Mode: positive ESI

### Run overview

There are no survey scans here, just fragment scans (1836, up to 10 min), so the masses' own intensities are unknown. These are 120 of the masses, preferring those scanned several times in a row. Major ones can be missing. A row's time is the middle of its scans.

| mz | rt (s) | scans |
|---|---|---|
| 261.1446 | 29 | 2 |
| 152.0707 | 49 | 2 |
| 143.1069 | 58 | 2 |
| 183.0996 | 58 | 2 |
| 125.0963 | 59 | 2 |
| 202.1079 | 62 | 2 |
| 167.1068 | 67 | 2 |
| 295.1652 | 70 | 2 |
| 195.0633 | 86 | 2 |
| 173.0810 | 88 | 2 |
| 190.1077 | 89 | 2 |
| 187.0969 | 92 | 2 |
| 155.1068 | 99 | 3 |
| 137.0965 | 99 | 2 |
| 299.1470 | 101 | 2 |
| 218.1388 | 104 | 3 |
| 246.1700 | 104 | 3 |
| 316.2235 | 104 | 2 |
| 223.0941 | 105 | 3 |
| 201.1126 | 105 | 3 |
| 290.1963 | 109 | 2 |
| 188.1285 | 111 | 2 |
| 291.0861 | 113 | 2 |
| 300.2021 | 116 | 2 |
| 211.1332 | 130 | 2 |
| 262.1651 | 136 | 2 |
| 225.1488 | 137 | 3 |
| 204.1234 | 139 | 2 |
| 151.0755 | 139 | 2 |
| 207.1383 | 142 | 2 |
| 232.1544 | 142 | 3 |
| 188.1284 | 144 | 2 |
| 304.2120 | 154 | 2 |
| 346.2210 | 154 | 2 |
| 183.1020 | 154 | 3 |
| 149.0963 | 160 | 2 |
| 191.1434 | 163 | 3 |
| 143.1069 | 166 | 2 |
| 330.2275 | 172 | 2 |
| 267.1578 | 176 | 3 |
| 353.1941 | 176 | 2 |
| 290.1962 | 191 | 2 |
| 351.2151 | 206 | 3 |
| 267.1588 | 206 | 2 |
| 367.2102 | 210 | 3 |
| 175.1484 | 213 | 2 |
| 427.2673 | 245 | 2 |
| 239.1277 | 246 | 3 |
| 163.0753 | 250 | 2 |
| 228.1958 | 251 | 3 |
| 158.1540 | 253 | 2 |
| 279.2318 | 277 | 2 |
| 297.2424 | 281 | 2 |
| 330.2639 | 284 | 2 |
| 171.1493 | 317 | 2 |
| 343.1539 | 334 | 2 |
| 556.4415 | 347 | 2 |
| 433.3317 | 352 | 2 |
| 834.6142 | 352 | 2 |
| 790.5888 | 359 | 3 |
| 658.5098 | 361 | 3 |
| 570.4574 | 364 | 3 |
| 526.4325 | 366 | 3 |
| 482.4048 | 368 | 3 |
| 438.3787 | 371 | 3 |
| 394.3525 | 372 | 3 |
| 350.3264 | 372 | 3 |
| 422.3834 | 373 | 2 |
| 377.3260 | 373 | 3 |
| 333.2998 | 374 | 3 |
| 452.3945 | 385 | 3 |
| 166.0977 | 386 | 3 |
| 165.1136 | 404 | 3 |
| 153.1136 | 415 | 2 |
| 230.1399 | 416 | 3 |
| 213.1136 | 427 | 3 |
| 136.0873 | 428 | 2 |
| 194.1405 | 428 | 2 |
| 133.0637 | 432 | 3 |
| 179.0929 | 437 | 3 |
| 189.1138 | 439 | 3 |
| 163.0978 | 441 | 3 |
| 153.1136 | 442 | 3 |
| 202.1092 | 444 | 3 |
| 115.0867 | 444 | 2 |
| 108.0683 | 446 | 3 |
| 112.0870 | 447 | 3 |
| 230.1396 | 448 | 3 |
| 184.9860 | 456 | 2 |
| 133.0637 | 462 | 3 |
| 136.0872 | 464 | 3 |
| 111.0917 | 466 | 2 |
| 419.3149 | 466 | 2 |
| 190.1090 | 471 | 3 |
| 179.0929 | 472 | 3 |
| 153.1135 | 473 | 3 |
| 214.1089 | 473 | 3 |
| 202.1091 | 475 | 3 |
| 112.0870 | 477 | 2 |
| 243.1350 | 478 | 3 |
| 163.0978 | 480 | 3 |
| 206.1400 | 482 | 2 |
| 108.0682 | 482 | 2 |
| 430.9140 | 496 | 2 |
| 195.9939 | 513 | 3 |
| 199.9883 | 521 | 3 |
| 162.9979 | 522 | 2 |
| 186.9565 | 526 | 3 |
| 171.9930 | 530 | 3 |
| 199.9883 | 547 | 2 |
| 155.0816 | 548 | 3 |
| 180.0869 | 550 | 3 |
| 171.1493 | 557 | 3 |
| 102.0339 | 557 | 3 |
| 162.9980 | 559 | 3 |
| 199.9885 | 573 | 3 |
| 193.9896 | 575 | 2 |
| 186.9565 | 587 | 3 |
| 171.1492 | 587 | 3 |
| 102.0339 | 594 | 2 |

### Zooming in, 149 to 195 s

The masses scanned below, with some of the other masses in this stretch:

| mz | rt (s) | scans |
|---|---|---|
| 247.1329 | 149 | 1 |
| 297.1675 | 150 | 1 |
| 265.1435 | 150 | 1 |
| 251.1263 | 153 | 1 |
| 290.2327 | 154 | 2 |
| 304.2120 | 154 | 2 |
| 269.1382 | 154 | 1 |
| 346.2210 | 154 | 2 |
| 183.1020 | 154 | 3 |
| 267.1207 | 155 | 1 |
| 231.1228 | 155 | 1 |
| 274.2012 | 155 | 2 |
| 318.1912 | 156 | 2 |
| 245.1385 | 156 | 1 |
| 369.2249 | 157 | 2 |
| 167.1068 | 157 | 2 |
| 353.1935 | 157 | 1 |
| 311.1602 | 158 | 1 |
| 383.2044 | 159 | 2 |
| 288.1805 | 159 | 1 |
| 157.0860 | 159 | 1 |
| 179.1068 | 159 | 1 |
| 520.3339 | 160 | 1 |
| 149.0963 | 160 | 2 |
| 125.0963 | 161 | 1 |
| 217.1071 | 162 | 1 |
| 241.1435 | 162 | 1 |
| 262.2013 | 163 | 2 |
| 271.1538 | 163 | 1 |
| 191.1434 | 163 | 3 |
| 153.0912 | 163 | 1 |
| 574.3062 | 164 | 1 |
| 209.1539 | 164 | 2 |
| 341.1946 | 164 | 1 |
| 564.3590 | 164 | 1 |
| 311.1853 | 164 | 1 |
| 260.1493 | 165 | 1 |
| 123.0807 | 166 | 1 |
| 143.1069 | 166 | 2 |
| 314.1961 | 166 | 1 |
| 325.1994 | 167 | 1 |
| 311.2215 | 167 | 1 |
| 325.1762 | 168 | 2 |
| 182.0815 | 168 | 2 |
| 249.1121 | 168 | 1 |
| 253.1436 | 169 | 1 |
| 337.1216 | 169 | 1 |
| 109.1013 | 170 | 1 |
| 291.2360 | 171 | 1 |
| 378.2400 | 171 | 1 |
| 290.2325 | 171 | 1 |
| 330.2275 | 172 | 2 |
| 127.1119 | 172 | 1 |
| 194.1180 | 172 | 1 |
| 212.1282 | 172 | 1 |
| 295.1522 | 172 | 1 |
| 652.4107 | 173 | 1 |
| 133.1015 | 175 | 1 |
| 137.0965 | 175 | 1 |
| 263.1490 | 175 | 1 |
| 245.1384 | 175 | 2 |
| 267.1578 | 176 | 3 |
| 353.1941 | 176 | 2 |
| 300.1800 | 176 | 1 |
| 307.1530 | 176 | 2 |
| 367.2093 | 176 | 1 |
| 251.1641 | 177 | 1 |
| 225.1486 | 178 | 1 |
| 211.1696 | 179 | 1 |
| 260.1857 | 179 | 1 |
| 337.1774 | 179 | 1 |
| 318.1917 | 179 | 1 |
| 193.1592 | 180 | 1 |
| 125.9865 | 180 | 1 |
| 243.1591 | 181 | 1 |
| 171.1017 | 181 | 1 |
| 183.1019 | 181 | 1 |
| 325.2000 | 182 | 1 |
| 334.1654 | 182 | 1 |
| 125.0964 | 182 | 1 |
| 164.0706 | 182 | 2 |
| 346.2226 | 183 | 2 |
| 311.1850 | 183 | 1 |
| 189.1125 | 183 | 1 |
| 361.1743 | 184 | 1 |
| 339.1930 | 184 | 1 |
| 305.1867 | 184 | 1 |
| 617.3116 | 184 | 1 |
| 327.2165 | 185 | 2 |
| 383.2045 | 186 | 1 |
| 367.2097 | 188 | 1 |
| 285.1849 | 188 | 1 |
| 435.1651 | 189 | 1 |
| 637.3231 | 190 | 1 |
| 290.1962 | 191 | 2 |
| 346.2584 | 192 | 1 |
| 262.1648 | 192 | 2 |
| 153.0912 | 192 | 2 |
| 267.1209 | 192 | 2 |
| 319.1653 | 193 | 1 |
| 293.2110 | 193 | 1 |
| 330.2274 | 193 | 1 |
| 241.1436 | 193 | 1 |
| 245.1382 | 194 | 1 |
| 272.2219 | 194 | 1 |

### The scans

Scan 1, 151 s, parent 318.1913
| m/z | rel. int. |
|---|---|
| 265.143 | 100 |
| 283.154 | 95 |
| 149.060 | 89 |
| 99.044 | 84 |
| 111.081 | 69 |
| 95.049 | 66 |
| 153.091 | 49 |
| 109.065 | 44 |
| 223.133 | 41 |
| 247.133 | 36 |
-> The ion is C15H28NO6+.
Peaks: 95.049 C6H7O+; 99.044 C5H7O2+; 109.065 C7H9O+; 111.081 C7H11O+; 149.060 C9H9O2+; 153.091 C9H13O2+; 223.133 C13H19O3+; 247.133 C15H19O3+; 265.143 C15H21O4+ (loss of 2 H2O + NH3); 283.154 C15H23O5+ (loss of H2O + NH3)

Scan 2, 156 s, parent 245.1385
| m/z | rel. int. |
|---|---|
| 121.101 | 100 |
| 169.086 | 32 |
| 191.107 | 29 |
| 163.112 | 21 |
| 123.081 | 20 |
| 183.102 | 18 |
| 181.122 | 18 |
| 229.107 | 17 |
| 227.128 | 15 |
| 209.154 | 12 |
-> Ion C12H21O5+, likely [M+H]+ of C12H20O5; structure open.
Peaks: 121.101 C9H13+; 123.081 C8H11O+; 163.112 C11H15O+; 169.086 C9H13O3+ (loss of C3H8O2); 181.122 C11H17O2+ (loss of CH2O2 + H2O); 183.102 C10H15O3+ (loss of C2H6O2); 191.107 C12H15O2+ (loss of 3 H2O); 227.128 C12H19O4+ (loss of H2O); 229.107 C11H17O5+ (loss of CH4)

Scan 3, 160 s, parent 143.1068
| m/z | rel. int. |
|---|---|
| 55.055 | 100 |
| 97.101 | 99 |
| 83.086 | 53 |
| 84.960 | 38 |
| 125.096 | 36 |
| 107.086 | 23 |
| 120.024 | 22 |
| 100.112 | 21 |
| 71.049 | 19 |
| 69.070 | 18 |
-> Ion C8H15O2+, likely [M+H]+ of C8H14O2; structure open.
Peaks: 55.055 C4H7+ (loss of C4H8O2); 69.070 C5H9+ (loss of C3H6O2); 71.049 C4H7O+ (loss of C4H8O); 83.086 C6H11+ (loss of C2H4O2); 97.101 C7H13+ (loss of CH2O2); 107.086 C8H11+ (loss of 2 H2O); 125.096 C8H13O+ (loss of H2O)

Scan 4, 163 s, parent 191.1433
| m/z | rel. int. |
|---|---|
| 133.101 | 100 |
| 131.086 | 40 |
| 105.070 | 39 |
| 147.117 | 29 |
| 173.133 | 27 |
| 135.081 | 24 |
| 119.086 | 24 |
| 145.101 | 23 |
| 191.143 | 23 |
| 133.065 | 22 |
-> The ion is C13H19O+.
Peaks: 105.070 C8H9+ (loss of C5H10O); 119.086 C9H11+ (loss of C4H8O); 131.086 C10H11+ (loss of C3H8O); 133.065 C9H9O+ (loss of C4H10); 133.101 C10H13+ (loss of C3H6O); 135.081 C9H11O+ (loss of C4H8); 145.101 C11H13+ (loss of C2H6O); 147.117 C11H15+ (loss of C2H4O); 173.133 C13H17+ (loss of H2O); 191.143 C13H19O+ (precursor)

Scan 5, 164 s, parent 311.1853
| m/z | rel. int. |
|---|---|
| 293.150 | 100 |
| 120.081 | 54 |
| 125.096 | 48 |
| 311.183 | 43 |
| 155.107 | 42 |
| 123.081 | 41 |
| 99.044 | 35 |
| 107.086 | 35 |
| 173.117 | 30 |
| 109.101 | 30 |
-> Fragments with one fitting formula: 173.117 C9H17O3+, 155.107 C9H15O2+, 125.096 C8H13O+, 123.081 C8H11O+, 120.081 C8H10N+, 109.101 C8H13+, 107.086 C8H11+, 99.044 C5H7O2+. Often a marker: 120.081 (phenylalanine immonium); isomers are possible.

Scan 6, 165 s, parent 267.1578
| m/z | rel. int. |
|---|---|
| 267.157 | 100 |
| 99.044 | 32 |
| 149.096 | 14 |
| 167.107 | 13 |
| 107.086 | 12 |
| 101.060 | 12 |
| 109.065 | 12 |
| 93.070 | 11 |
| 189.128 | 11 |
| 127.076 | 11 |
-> Fragments with one fitting formula: 149.096 C10H13O+, 127.076 C7H11O2+, 109.065 C7H9O+, 107.086 C8H11+, 101.060 C5H9O2+, 99.044 C5H7O2+, 93.070 C7H9+. Ranked ion formulas (unconfirmed): C13H24NaO4+, score 0.09.

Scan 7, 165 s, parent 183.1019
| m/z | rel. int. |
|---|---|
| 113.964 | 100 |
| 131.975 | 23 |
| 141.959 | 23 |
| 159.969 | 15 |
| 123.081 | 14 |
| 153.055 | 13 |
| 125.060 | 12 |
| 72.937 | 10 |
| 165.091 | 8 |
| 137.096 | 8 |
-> Ion C10H15O3+, likely [M+H]+ of C10H14O3; structure open. Much of the strong signal is not assigned to this ion.

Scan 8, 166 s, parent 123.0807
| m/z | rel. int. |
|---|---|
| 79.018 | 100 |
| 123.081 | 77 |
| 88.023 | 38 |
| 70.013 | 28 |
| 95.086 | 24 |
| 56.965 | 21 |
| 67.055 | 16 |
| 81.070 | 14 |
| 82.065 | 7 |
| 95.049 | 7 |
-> Ion C8H11O+, likely [M+H]+ of C8H10O; structure open.
Peaks: 67.055 C5H7+ (loss of C3H4O); 79.018 C5H3O+ (loss of C3H8); 81.070 C6H9+ (loss of C2H2O); 95.049 C6H7O+ (loss of C2H4); 95.086 C7H11+ (loss of CO); 123.081 C8H11O+ (precursor)

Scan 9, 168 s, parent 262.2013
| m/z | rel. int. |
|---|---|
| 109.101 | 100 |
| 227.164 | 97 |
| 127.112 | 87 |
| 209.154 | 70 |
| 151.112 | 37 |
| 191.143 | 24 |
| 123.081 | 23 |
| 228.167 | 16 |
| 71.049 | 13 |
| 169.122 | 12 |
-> Ion C13H28NO4+, likely [M+NH4]+ of C13H24O4; structure open.
Chance of each structure for C13H24O4 [M+NH4]+: CC(=O)CCC(O)C1(C)CCC(C(C)(C)O)O1 0.11; other 0.89
Peaks: 71.049 C4H7O+; 109.101 C8H13+; 123.081 C8H11O+; 127.112 C8H15O+; 151.112 C10H15O+; 169.122 C10H17O2+; 191.143 C13H19O+; 209.154 C13H21O2+ (loss of 2 H2O + NH3); 227.164 C13H23O3+ (loss of H2O + NH3)

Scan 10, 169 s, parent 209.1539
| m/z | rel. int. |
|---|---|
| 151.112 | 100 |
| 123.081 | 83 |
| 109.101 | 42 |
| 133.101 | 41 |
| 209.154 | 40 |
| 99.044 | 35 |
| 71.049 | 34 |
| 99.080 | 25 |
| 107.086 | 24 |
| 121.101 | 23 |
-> The ion is C13H21O2+.
Peaks: 71.049 C4H7O+; 99.044 C5H7O2+; 99.080 C6H11O+; 107.086 C8H11+; 109.101 C8H13+; 121.101 C9H13+ (loss of C4H8O2); 123.081 C8H11O+ (loss of C5H10O); 133.101 C10H13+ (loss of C3H8O2); 151.112 C10H15O+ (loss of C3H6O); 209.154 C13H21O2+ (precursor)

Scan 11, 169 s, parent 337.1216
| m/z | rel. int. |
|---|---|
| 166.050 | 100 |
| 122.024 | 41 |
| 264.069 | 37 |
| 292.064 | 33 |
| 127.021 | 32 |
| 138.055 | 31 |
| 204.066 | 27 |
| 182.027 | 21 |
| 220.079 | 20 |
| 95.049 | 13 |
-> Neutral losses: C2H7N to 292.064. Ranked ion formulas (unconfirmed): C16H21N2O4S+, score 0.67. Top candidate: [M+H]+ of C16H20N2O4S. If C16H21N2O4S+: fragments: 292.064 C14H14NO4S+, 264.069 C13H14NO3S+, 220.079 C12H14NOS+, 204.066 C11H10NO3+, 182.027 C8H8NO2S+, 166.050 C8H8NO3+, 138.055 C7H8NO2+, 127.021 C6H7OS+, 122.024 C6H4NO2+, 95.049 C6H7O+.

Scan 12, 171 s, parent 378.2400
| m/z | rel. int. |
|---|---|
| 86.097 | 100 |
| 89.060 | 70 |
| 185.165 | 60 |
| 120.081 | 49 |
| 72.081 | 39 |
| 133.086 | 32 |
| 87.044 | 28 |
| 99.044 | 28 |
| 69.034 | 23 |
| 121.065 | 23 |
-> Ion C20H32N3O4+, likely [M+H]+ of C20H31N3O4; structure open. A better scan would help confirm this.
Chance of each structure for C20H31N3O4 [M+H]+: Val-Leu-Phe, CC(C)CC(NC(=O)C(N)C(C)C)C(=O)NC(Cc1ccccc1)C(=O)O 0.13; Val-Ile-Phe, CCC(C)C(NC(=O)C(N)C(C)C)C(=O)NC(Cc1ccccc1)C(=O)O 0.06; other 0.81
Peaks: 69.034 C4H5O+; 72.081 C4H10N+; 86.097 C5H12N+; 87.044 C4H7O2+; 99.044 C5H7O2+; 120.081 C8H10N+; 121.065 C8H9O+; 185.165 C10H21N2O+

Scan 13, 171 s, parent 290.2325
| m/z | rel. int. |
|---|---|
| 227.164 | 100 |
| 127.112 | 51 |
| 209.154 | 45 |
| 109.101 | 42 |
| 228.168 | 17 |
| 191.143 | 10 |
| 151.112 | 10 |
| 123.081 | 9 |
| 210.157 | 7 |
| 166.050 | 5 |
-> Ion C15H32NO4+, likely [M+NH4]+ of C15H28O4; structure open.
Peaks: 109.101 C8H13+; 123.081 C8H11O+; 127.112 C8H15O+; 151.112 C10H15O+; 191.143 C13H19O+; 209.154 C13H21O2+; 227.164 C13H23O3+

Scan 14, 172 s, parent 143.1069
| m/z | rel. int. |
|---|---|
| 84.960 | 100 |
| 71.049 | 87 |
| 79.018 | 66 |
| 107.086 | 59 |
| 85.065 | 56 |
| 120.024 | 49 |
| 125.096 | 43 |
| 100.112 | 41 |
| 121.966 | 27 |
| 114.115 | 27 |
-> Best ion formula, uncertain: C8H15O2+. Much of the strong signal is not assigned to this ion.

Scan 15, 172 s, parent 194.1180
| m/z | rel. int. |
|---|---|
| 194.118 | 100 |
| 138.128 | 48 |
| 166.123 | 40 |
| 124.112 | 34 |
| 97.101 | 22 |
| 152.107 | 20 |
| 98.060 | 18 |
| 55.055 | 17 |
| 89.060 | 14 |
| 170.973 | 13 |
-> Best ion formula, uncertain: C11H16NO2+. A better scan would help confirm this.
Peaks: 55.055 C4H7+; 97.101 C7H13+ (loss of C4H3NO2); 98.060 C5H8NO+ (loss of C6H8O); 124.112 C8H14N+ (loss of C3H2O2); 138.128 C9H16N+ (loss of C2O2); 152.107 C9H14NO+ (loss of C2H2O); 166.123 C10H16NO+ (loss of CO); 194.118 C11H16NO2+ (precursor)

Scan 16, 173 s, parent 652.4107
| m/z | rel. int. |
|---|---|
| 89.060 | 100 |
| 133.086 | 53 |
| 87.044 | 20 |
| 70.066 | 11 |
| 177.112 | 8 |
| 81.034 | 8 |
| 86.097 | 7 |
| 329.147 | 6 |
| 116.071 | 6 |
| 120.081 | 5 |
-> Likely HO-PEG14-OH, OCCOCCOCCOCCOCCOCCOCCOCCOCCOCCOCCOCCOCCOCCO (C28H58O15, [M+NH4]+). Class: Organooxygen compounds.
Chance of each structure for C28H58O15 [M+NH4]+: HO-PEG14-OH, OCCOCCOCCOCCOCCOCCOCCOCCOCCOCCOCCOCCOCCOCCO 0.80; other 0.20
Peaks: 81.034 C5H5O+; 87.044 C4H7O2+; 89.060 C4H9O2+; 133.086 C6H13O3+; 177.112 C8H17O4+

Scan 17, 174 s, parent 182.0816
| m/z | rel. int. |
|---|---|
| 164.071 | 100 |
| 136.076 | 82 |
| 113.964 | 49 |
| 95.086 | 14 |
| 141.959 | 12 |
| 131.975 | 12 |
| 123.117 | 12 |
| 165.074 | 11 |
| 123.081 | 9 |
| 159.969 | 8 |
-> Ion C9H12NO3+, likely [M+H]+ of C9H11NO3; structure open.
Peaks: 95.086 C7H11+ (loss of C2HNO3); 123.081 C8H11O+ (loss of CHNO2); 136.076 C8H10NO+ (loss of CH2O2); 164.071 C9H10NO2+ (loss of H2O)

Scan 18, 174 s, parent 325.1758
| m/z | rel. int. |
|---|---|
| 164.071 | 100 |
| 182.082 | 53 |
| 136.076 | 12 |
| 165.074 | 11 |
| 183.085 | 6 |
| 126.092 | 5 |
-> Best ion formula, uncertain: C16H25N2O5+. Another ion of the same compound would help confirm this.
Peaks: 126.092 C7H12NO+; 136.076 C8H10NO+; 164.071 C9H10NO2+; 182.082 C9H12NO3+

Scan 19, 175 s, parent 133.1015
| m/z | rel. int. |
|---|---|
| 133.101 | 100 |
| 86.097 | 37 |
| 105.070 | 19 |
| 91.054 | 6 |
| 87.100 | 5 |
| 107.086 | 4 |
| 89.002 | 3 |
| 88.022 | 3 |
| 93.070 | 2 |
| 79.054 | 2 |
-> Neutral losses: C2H4 to 105.070, C3H6 to 91.054. Fragments with one fitting formula: 107.086 C8H11+, 105.070 C8H9+, 93.070 C7H9+, 91.054 C7H7+, 79.054 C6H7+. Often a marker: 91.054 (benzyl or tropylium); isomers are possible.

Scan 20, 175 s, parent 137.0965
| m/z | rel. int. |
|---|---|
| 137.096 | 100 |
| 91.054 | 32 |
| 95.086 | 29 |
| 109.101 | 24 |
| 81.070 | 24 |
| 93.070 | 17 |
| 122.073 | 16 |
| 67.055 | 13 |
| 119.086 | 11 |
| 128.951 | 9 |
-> Ion C9H13O+, likely [M+H]+ of C9H12O; structure open.
Peaks: 67.055 C5H7+ (loss of C4H6O); 81.070 C6H9+ (loss of C3H4O); 91.054 C7H7+ (loss of C2H6O); 93.070 C7H9+ (loss of C2H4O); 95.086 C7H11+ (loss of C2H2O); 109.101 C8H13+ (loss of CO); 119.086 C9H11+ (loss of H2O); 122.073 C8H10O+•; 137.096 C9H13O+ (precursor)

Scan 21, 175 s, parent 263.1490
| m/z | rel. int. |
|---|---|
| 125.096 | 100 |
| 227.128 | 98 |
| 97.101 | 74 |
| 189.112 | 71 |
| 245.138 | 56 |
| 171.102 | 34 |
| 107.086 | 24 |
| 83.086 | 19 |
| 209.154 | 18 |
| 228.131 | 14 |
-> Level 3: C12H22O6 | [M+H]+ | MG 9:1;O2 or isomer. Class: monoacylglycerol.
Peaks: 83.086 C6H11+; 97.101 C7H13+; 107.086 C8H11+; 125.096 C8H13O+; 171.102 C9H15O3+ (loss of C3H8O3); 189.112 C9H17O4+ (loss of C3H6O2); 227.128 C12H19O4+ (loss of 2 H2O); 245.138 C12H21O5+ (loss of H2O)

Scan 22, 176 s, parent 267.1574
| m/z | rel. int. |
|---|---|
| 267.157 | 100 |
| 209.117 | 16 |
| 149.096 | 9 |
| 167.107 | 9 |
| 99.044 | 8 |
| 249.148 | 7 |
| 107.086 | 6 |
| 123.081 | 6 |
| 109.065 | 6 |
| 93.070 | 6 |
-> Best ion formula, uncertain: C13H24NaO4+. A better scan would help confirm this.
Peaks: 93.070 C7H9+; 99.044 C5H7O2+; 107.086 C8H11+; 109.065 C7H9O+; 123.081 C8H11O+; 149.096 C10H13O+; 167.107 C10H15O2+; 267.157 C13H24NaO4+ (precursor)

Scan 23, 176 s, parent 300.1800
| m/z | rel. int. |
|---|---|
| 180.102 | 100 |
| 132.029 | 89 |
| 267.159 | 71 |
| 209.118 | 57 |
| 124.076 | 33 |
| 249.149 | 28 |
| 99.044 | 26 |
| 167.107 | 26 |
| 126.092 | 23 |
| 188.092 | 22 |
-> Best ion formula, uncertain: C15H26NO5+.
Peaks: 99.044 C5H7O2+; 124.076 C7H10NO+; 126.092 C7H12NO+; 132.029 C4H6NO4+; 167.107 C10H15O2+; 180.102 C10H14NO2+; 188.092 C8H14NO4+; 209.118 C12H17O3+ (loss of C3H9NO2)

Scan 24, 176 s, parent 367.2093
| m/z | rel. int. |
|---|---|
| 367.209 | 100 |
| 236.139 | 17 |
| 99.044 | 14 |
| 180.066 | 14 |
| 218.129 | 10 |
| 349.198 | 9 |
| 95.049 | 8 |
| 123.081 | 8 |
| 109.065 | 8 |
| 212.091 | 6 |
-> Neutral losses: H2O to 349.198. Fragments with one fitting formula: 123.081 C8H11O+, 109.065 C7H9O+, 99.044 C5H7O2+, 95.049 C6H7O+.

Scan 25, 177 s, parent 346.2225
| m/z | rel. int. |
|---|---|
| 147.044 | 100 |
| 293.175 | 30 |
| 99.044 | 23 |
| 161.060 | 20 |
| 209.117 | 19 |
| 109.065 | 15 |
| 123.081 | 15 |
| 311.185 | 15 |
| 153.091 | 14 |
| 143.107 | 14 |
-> Best ion formula, uncertain: C17H32NO6+.
Peaks: 99.044 C5H7O2+; 109.065 C7H9O+; 123.081 C8H11O+; 143.107 C8H15O2+; 147.044 C9H7O2+; 153.091 C9H13O2+; 161.060 C10H9O2+; 293.175 C17H25O4+ (loss of 2 H2O + NH3); 311.185 C17H27O5+ (loss of H2O + NH3)

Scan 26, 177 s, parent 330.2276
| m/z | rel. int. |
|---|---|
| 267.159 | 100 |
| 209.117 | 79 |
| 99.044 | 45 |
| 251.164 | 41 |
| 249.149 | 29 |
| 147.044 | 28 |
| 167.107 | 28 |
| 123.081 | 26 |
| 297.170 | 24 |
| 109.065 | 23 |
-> Ion C17H32NO5+, likely [M+NH4]+ of C17H28O5; structure open.
Peaks: 99.044 C5H7O2+; 109.065 C7H9O+; 123.081 C8H11O+; 147.044 C9H7O2+; 167.107 C10H15O2+; 249.149 C15H21O3+; 251.164 C15H23O3+; 267.159 C15H23O4+

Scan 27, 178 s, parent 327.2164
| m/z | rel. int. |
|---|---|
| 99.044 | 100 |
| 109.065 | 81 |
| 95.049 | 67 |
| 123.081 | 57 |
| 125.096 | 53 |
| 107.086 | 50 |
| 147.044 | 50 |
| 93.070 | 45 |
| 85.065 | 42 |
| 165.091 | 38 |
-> Fragments with one fitting formula: 125.096 C8H13O+, 123.081 C8H11O+, 109.065 C7H9O+, 107.086 C8H11+, 99.044 C5H7O2+, 95.049 C6H7O+, 93.070 C7H9+, 85.065 C5H9O+.

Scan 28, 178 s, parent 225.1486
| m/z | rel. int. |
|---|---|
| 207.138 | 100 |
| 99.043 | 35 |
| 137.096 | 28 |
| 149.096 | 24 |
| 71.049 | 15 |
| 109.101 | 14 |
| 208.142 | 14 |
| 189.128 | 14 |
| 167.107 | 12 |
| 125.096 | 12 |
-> Ion C13H21O3+, likely [M+H]+ of C13H20O3; structure open.
Peaks: 71.049 C4H7O+; 99.043 C5H7O2+; 109.101 C8H13+; 125.096 C8H13O+; 137.096 C9H13O+ (loss of C4H8O2); 149.096 C10H13O+ (loss of C3H8O2); 167.107 C10H15O2+ (loss of C3H6O); 189.128 C13H17O+ (loss of 2 H2O); 207.138 C13H19O2+ (loss of H2O)

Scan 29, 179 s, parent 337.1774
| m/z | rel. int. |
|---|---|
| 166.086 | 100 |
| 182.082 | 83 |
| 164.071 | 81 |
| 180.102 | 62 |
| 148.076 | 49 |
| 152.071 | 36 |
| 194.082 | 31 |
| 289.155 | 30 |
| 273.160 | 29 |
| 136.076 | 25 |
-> Best ion formula, uncertain: C17H25N2O5+. A better scan would help confirm this.
Peaks: 136.076 C8H10NO+; 148.076 C9H10NO+; 152.071 C8H10NO2+; 164.071 C9H10NO2+; 166.086 C9H12NO2+; 180.102 C10H14NO2+; 182.082 C9H12NO3+; 194.082 C10H12NO3+; 273.160 C16H21N2O2+ (loss of CH2O2 + H2O); 289.155 C16H21N2O3+ (loss of CH4O2)

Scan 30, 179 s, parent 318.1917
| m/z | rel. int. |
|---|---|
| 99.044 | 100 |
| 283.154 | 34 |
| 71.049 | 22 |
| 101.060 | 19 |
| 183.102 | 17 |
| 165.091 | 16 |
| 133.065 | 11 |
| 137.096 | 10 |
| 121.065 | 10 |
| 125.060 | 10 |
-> Ion C15H28NO6+, likely [M+NH4]+ of C15H24O6; structure open.
Peaks: 71.049 C4H7O+; 99.044 C5H7O2+; 101.060 C5H9O2+; 121.065 C8H9O+; 125.060 C7H9O2+; 133.065 C9H9O+; 137.096 C9H13O+; 165.091 C10H13O2+; 183.102 C10H15O3+; 283.154 C15H23O5+ (loss of H2O + NH3)

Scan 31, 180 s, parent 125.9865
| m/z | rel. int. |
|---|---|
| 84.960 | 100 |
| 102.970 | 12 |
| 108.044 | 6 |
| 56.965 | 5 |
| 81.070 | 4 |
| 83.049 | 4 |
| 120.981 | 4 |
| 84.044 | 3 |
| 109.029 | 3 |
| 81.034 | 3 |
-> Reads as calcium adduct ion (CaC3H4NO2+).

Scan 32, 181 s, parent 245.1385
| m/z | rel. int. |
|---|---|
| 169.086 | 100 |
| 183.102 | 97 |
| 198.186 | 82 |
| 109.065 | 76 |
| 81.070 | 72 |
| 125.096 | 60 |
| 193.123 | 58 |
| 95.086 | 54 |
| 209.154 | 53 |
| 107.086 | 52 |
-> Appears at about the same time as scan 21, and together they fit one molecule, C12H22O6, as [M+H]+ there and [M+H-H2O]+ here. So this ion is probably C12H21O5+.
Peaks: 81.070 C6H9+; 95.086 C7H11+; 107.086 C8H11+; 109.065 C7H9O+; 125.096 C8H13O+; 169.086 C9H13O3+ (loss of C3H8O2); 183.102 C10H15O3+ (loss of C2H6O2)

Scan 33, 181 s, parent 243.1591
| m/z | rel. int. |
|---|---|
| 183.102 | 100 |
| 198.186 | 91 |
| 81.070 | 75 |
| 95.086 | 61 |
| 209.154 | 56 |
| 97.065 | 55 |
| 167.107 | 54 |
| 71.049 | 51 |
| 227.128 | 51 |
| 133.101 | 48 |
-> Ion C13H23O4+, likely [M+H]+ of C13H22O4; structure open.
Peaks: 71.049 C4H7O+; 81.070 C6H9+; 95.086 C7H11+; 97.065 C6H9O+; 133.101 C10H13+; 167.107 C10H15O2+ (loss of C3H8O2); 183.102 C10H15O3+ (loss of C3H8O); 227.128 C12H19O4+ (loss of CH4)

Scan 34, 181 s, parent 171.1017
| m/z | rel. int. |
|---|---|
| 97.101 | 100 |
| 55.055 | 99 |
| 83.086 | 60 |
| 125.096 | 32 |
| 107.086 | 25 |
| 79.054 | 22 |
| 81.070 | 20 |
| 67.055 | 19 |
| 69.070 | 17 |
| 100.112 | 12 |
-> The ion is C9H15O3+. Class: Lactones.
Peaks: 55.055 C4H7+; 67.055 C5H7+; 69.070 C5H9+; 79.054 C6H7+ (loss of C3H8O3); 81.070 C6H9+ (loss of C3H6O3); 83.086 C6H11+ (loss of C3H4O3); 97.101 C7H13+ (loss of C2H2O3); 107.086 C8H11+ (loss of CH2O2 + H2O); 125.096 C8H13O+ (loss of CH2O2)

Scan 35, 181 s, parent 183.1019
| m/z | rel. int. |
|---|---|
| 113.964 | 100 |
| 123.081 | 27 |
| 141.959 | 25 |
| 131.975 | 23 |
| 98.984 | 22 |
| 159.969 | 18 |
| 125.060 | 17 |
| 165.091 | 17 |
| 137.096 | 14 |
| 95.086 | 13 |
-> Ion C10H15O3+, likely [M+H]+ of C10H14O3; structure open. Much of the strong signal is not assigned to this ion.

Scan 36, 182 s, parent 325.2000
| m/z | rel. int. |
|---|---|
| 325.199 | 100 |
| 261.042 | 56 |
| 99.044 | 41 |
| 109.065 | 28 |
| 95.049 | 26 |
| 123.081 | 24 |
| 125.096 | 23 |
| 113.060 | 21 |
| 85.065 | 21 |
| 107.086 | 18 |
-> Fragments with one fitting formula: 125.096 C8H13O+, 123.081 C8H11O+, 113.060 C6H9O2+, 109.065 C7H9O+, 107.086 C8H11+, 99.044 C5H7O2+, 95.049 C6H7O+, 85.065 C5H9O+.

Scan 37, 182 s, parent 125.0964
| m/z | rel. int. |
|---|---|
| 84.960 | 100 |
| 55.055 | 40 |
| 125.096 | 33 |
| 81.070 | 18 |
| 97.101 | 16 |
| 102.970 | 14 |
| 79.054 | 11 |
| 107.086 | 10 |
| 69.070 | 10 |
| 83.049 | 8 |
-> Ion C8H13O+, likely [M+H]+ of C8H12O; structure open.

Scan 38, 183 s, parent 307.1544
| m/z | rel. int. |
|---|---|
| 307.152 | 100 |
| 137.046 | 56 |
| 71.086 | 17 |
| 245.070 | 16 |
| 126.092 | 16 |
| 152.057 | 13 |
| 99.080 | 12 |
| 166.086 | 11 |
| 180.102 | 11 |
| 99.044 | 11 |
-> Fragments with one fitting formula: 137.046 C5H5N4O+, 126.092 C7H12NO+, 99.080 C6H11O+, 99.044 C5H7O2+, 71.086 C5H11+.

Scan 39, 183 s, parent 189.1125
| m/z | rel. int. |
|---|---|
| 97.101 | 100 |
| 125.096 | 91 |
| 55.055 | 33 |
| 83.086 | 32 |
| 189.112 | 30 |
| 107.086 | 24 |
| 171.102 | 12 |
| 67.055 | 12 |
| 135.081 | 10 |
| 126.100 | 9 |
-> Putatively Azelaic acid (C9H16O4, [M+H]+): O=C(O)CCCCCCCC(=O)O In shorthand, FA 9:1;O2. Compound class: Lipids and lipid-like molecules > Fatty Acyls.
Peaks: 55.055 C4H7+; 67.055 C5H7+; 83.086 C6H11+; 97.101 C7H13+ (loss of C2H4O4); 107.086 C8H11+; 125.096 C8H13O+ (loss of CH2O2 + H2O); 135.081 C9H11O+ (loss of 3 H2O); 171.102 C9H15O3+ (loss of H2O); 189.112 C9H17O4+ (precursor)

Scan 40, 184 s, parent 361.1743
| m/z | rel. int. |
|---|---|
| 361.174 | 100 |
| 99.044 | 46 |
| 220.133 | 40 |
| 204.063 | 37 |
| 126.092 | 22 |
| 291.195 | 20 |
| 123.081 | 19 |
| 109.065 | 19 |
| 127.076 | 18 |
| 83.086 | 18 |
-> Fragments with one fitting formula: 127.076 C7H11O2+, 126.092 C7H12NO+, 123.081 C8H11O+, 109.065 C7H9O+, 99.044 C5H7O2+, 83.086 C6H11+.

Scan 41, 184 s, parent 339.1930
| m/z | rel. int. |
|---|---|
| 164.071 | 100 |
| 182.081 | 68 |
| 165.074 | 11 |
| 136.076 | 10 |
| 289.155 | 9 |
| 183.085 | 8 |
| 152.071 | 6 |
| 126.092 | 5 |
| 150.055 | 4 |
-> Fragments with one fitting formula: 152.071 C8H10NO2+, 136.076 C8H10NO+, 126.092 C7H12NO+.

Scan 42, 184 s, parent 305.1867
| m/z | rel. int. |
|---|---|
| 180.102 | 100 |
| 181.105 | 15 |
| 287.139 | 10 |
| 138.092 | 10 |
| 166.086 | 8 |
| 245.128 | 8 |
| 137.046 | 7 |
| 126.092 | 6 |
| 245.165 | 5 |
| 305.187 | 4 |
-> The ion is C17H25N2O3+. A better scan would help confirm this.
Peaks: 126.092 C7H12NO+; 138.092 C8H12NO+; 166.086 C9H12NO2+; 180.102 C10H14NO2+; 245.128 C14H17N2O2+ (loss of C3H8O); 245.165 C15H21N2O+ (loss of C2H4O2); 305.187 C17H25N2O3+ (precursor)

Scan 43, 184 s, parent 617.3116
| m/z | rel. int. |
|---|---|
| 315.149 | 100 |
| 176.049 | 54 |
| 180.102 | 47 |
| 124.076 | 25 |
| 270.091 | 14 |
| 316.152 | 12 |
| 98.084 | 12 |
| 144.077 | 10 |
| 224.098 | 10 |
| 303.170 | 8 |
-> Fragments with one fitting formula: 144.077 C5H10N3O2+, 124.076 C7H10NO+.

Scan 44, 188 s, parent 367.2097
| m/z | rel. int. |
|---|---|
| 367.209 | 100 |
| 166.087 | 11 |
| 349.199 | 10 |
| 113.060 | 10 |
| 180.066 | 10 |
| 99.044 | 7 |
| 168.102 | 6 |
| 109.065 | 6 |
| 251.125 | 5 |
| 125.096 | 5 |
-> Best ion formula, uncertain: C18H32NaO6+. A better scan would help confirm this.
Peaks: 99.044 C5H7O2+; 109.065 C7H9O+; 113.060 C6H9O2+; 125.096 C8H13O+; 251.125 C12H20NaO4+; 349.199 C18H30NaO5+ (loss of H2O); 367.209 C18H32NaO6+ (precursor)

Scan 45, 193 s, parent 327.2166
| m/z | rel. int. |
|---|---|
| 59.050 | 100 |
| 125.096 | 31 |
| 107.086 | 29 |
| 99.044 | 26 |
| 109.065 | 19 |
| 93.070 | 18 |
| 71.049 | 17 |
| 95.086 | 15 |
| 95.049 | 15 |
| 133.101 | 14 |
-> Ion C18H31O5+, likely [M+H]+ of C18H30O5; structure open.
Peaks: 59.050 C3H7O+; 71.049 C4H7O+; 93.070 C7H9+; 95.049 C6H7O+; 95.086 C7H11+; 99.044 C5H7O2+; 107.086 C8H11+; 109.065 C7H9O+; 125.096 C8H13O+; 133.101 C10H13+

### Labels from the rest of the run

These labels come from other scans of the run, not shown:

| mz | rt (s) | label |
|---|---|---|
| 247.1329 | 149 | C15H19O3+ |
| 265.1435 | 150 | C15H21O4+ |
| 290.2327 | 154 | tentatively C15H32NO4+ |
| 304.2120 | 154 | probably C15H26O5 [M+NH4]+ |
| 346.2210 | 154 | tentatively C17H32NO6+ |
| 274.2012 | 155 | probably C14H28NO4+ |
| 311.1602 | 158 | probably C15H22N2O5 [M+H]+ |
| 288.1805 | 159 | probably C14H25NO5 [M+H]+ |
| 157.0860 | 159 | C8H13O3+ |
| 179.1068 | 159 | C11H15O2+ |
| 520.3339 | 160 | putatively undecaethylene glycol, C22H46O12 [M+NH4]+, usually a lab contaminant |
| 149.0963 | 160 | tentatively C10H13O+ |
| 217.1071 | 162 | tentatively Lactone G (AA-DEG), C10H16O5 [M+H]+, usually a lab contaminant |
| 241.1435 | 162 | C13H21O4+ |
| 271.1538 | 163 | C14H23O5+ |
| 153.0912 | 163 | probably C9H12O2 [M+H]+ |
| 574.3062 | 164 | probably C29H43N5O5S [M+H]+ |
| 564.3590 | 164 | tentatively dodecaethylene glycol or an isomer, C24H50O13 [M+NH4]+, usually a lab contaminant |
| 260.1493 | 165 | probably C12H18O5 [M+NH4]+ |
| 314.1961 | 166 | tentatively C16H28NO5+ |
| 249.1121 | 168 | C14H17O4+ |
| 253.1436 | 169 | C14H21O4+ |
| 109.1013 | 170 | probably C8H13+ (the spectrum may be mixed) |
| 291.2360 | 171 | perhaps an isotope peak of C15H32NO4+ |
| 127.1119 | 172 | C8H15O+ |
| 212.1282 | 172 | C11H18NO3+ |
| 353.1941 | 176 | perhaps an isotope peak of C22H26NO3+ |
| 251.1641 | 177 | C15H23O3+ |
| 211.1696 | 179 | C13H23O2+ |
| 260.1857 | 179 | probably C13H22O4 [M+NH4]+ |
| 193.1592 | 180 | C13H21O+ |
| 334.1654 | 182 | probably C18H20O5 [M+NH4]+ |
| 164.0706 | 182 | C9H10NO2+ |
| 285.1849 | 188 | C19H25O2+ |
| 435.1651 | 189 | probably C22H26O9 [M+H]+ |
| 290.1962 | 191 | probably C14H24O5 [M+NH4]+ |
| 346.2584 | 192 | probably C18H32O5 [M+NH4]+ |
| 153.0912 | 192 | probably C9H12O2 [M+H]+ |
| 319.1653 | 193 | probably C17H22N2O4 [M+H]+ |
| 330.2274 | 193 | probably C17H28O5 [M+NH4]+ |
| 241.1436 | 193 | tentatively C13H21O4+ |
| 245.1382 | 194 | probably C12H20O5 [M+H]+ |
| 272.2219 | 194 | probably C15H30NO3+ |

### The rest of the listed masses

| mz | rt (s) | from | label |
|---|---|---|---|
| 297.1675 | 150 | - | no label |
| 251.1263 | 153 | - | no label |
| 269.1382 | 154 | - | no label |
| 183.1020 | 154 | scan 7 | probably C10H14O3 [M+H]+ (the spectrum may be mixed) |
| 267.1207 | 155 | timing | probably [M+Na]+ of the molecule that gives 245.1385 (C12H20O5) |
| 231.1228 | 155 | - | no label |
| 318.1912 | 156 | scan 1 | C15H28NO6+ |
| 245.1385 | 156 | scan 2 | probably C12H20O5 [M+H]+ |
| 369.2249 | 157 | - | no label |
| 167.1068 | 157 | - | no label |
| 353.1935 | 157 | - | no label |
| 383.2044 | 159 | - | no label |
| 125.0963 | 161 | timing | probably [M+H-H2O]+ of the molecule that gives 143.1069 (C8H14O2) |
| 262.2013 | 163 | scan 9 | probably C13H24O4 [M+NH4]+ |
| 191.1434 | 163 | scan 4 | C13H19O+ |
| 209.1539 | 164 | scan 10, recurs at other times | C13H21O2+ (perhaps background, or a peak's tail) |
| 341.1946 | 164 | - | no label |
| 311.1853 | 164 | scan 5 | no label |
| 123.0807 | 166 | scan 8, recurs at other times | probably C8H10O [M+H]+ (perhaps background, or a peak's tail) |
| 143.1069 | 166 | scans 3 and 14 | probably C8H14O2 [M+H]+ |
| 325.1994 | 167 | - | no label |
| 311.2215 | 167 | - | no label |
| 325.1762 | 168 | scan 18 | tentatively C16H25N2O5+ |
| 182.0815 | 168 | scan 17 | probably C9H11NO3 [M+H]+ |
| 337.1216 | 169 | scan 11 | no label |
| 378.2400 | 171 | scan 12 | probably C20H31N3O4 [M+H]+ |
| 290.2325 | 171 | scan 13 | probably C15H28O4 [M+NH4]+ |
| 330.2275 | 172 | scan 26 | probably C17H28O5 [M+NH4]+ |
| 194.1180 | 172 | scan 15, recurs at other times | tentatively C11H16NO2+ (perhaps background, or a peak's tail) |
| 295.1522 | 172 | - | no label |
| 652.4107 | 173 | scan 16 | likely HO-PEG14-OH, C28H58O15 [M+NH4]+, usually a lab contaminant |
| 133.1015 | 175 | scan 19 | no label |
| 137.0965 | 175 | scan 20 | probably C9H12O [M+H]+ |
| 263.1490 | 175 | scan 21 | tentatively MG 9:1;O2 or an isomer, C12H22O6 [M+H]+ |
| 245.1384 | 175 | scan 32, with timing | probably [M+H-H2O]+ of the molecule that gives 263.1490 (tentatively MG 9:1;O2 or an isomer) |
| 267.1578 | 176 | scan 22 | tentatively C13H24NaO4+ |
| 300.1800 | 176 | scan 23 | tentatively C15H26NO5+ |
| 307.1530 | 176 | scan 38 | no label |
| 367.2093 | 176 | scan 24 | no label |
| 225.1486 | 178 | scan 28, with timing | probably [M+H-H2O]+ of the molecule that gives 243.1591 (C13H22O4) |
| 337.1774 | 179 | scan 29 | tentatively C17H25N2O5+ |
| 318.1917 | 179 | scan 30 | probably C15H24O6 [M+NH4]+ |
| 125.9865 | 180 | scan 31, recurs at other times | probably a calcium adduct ion (perhaps background, or a peak's tail) |
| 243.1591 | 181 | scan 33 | probably C13H22O4 [M+H]+ |
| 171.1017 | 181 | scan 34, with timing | probably [M+H-H2O]+ of the molecule that gives 189.1125 (putatively Azelaic acid) |
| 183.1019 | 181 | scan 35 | probably C10H14O3 [M+H]+ (the spectrum may be mixed) |
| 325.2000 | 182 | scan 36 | no label |
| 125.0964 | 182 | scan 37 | probably C8H12O [M+H]+ |
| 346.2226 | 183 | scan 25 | tentatively C17H32NO6+ |
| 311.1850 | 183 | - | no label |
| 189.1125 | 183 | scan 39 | putatively Azelaic acid, C9H16O4 [M+H]+ |
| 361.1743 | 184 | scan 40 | no label |
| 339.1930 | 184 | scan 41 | no label |
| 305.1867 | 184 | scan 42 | probably C17H25N2O3+ |
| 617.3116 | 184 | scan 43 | no label |
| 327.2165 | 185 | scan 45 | probably C18H30O5 [M+H]+ |
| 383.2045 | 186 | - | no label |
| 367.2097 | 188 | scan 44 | tentatively C18H32NaO6+ |
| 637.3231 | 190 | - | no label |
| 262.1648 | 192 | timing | probably [M+NH4]+ of the molecule that gives 245.1382 (C12H20O5) |
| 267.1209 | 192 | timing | probably [M+Na]+ of the molecule that gives 245.1382 (C12H20O5) |
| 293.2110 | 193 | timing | probably [M+H-2H2O]+ of the molecule that gives 346.2584 (C18H32O5) |

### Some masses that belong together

- At 156 s, 2 masses probably come from one molecule, C12H20O5: 245.1385 [M+H]+ and 267.1207 [M+Na]+.
- At 166 s, 2 masses probably come from one molecule, C8H14O2: 143.1069 [M+H]+ and 125.0963 [M+H-H2O]+.
- At 175 s, 2 masses probably come from one molecule, tentatively MG 9:1;O2 or an isomer (C12H22O6): 263.1490 [M+H]+ and 245.1384 [M+H-H2O]+.
- At 181 s, 2 masses probably come from one molecule, C13H22O4: 243.1591 [M+H]+ and 225.1486 [M+H-H2O]+.
- At 183 s, 2 masses probably come from one molecule, putatively Azelaic acid (C9H16O4): 189.1125 [M+H]+ and 171.1017 [M+H-H2O]+.
- At 192 s, 2 masses probably come from one molecule, C18H32O5: 346.2584 [M+NH4]+ and 293.2110 [M+H-2H2O]+.
- At 194 s, 3 masses probably come from one molecule, C12H20O5: 245.1382 [M+H]+, 267.1209 [M+Na]+ and 262.1648 [M+NH4]+.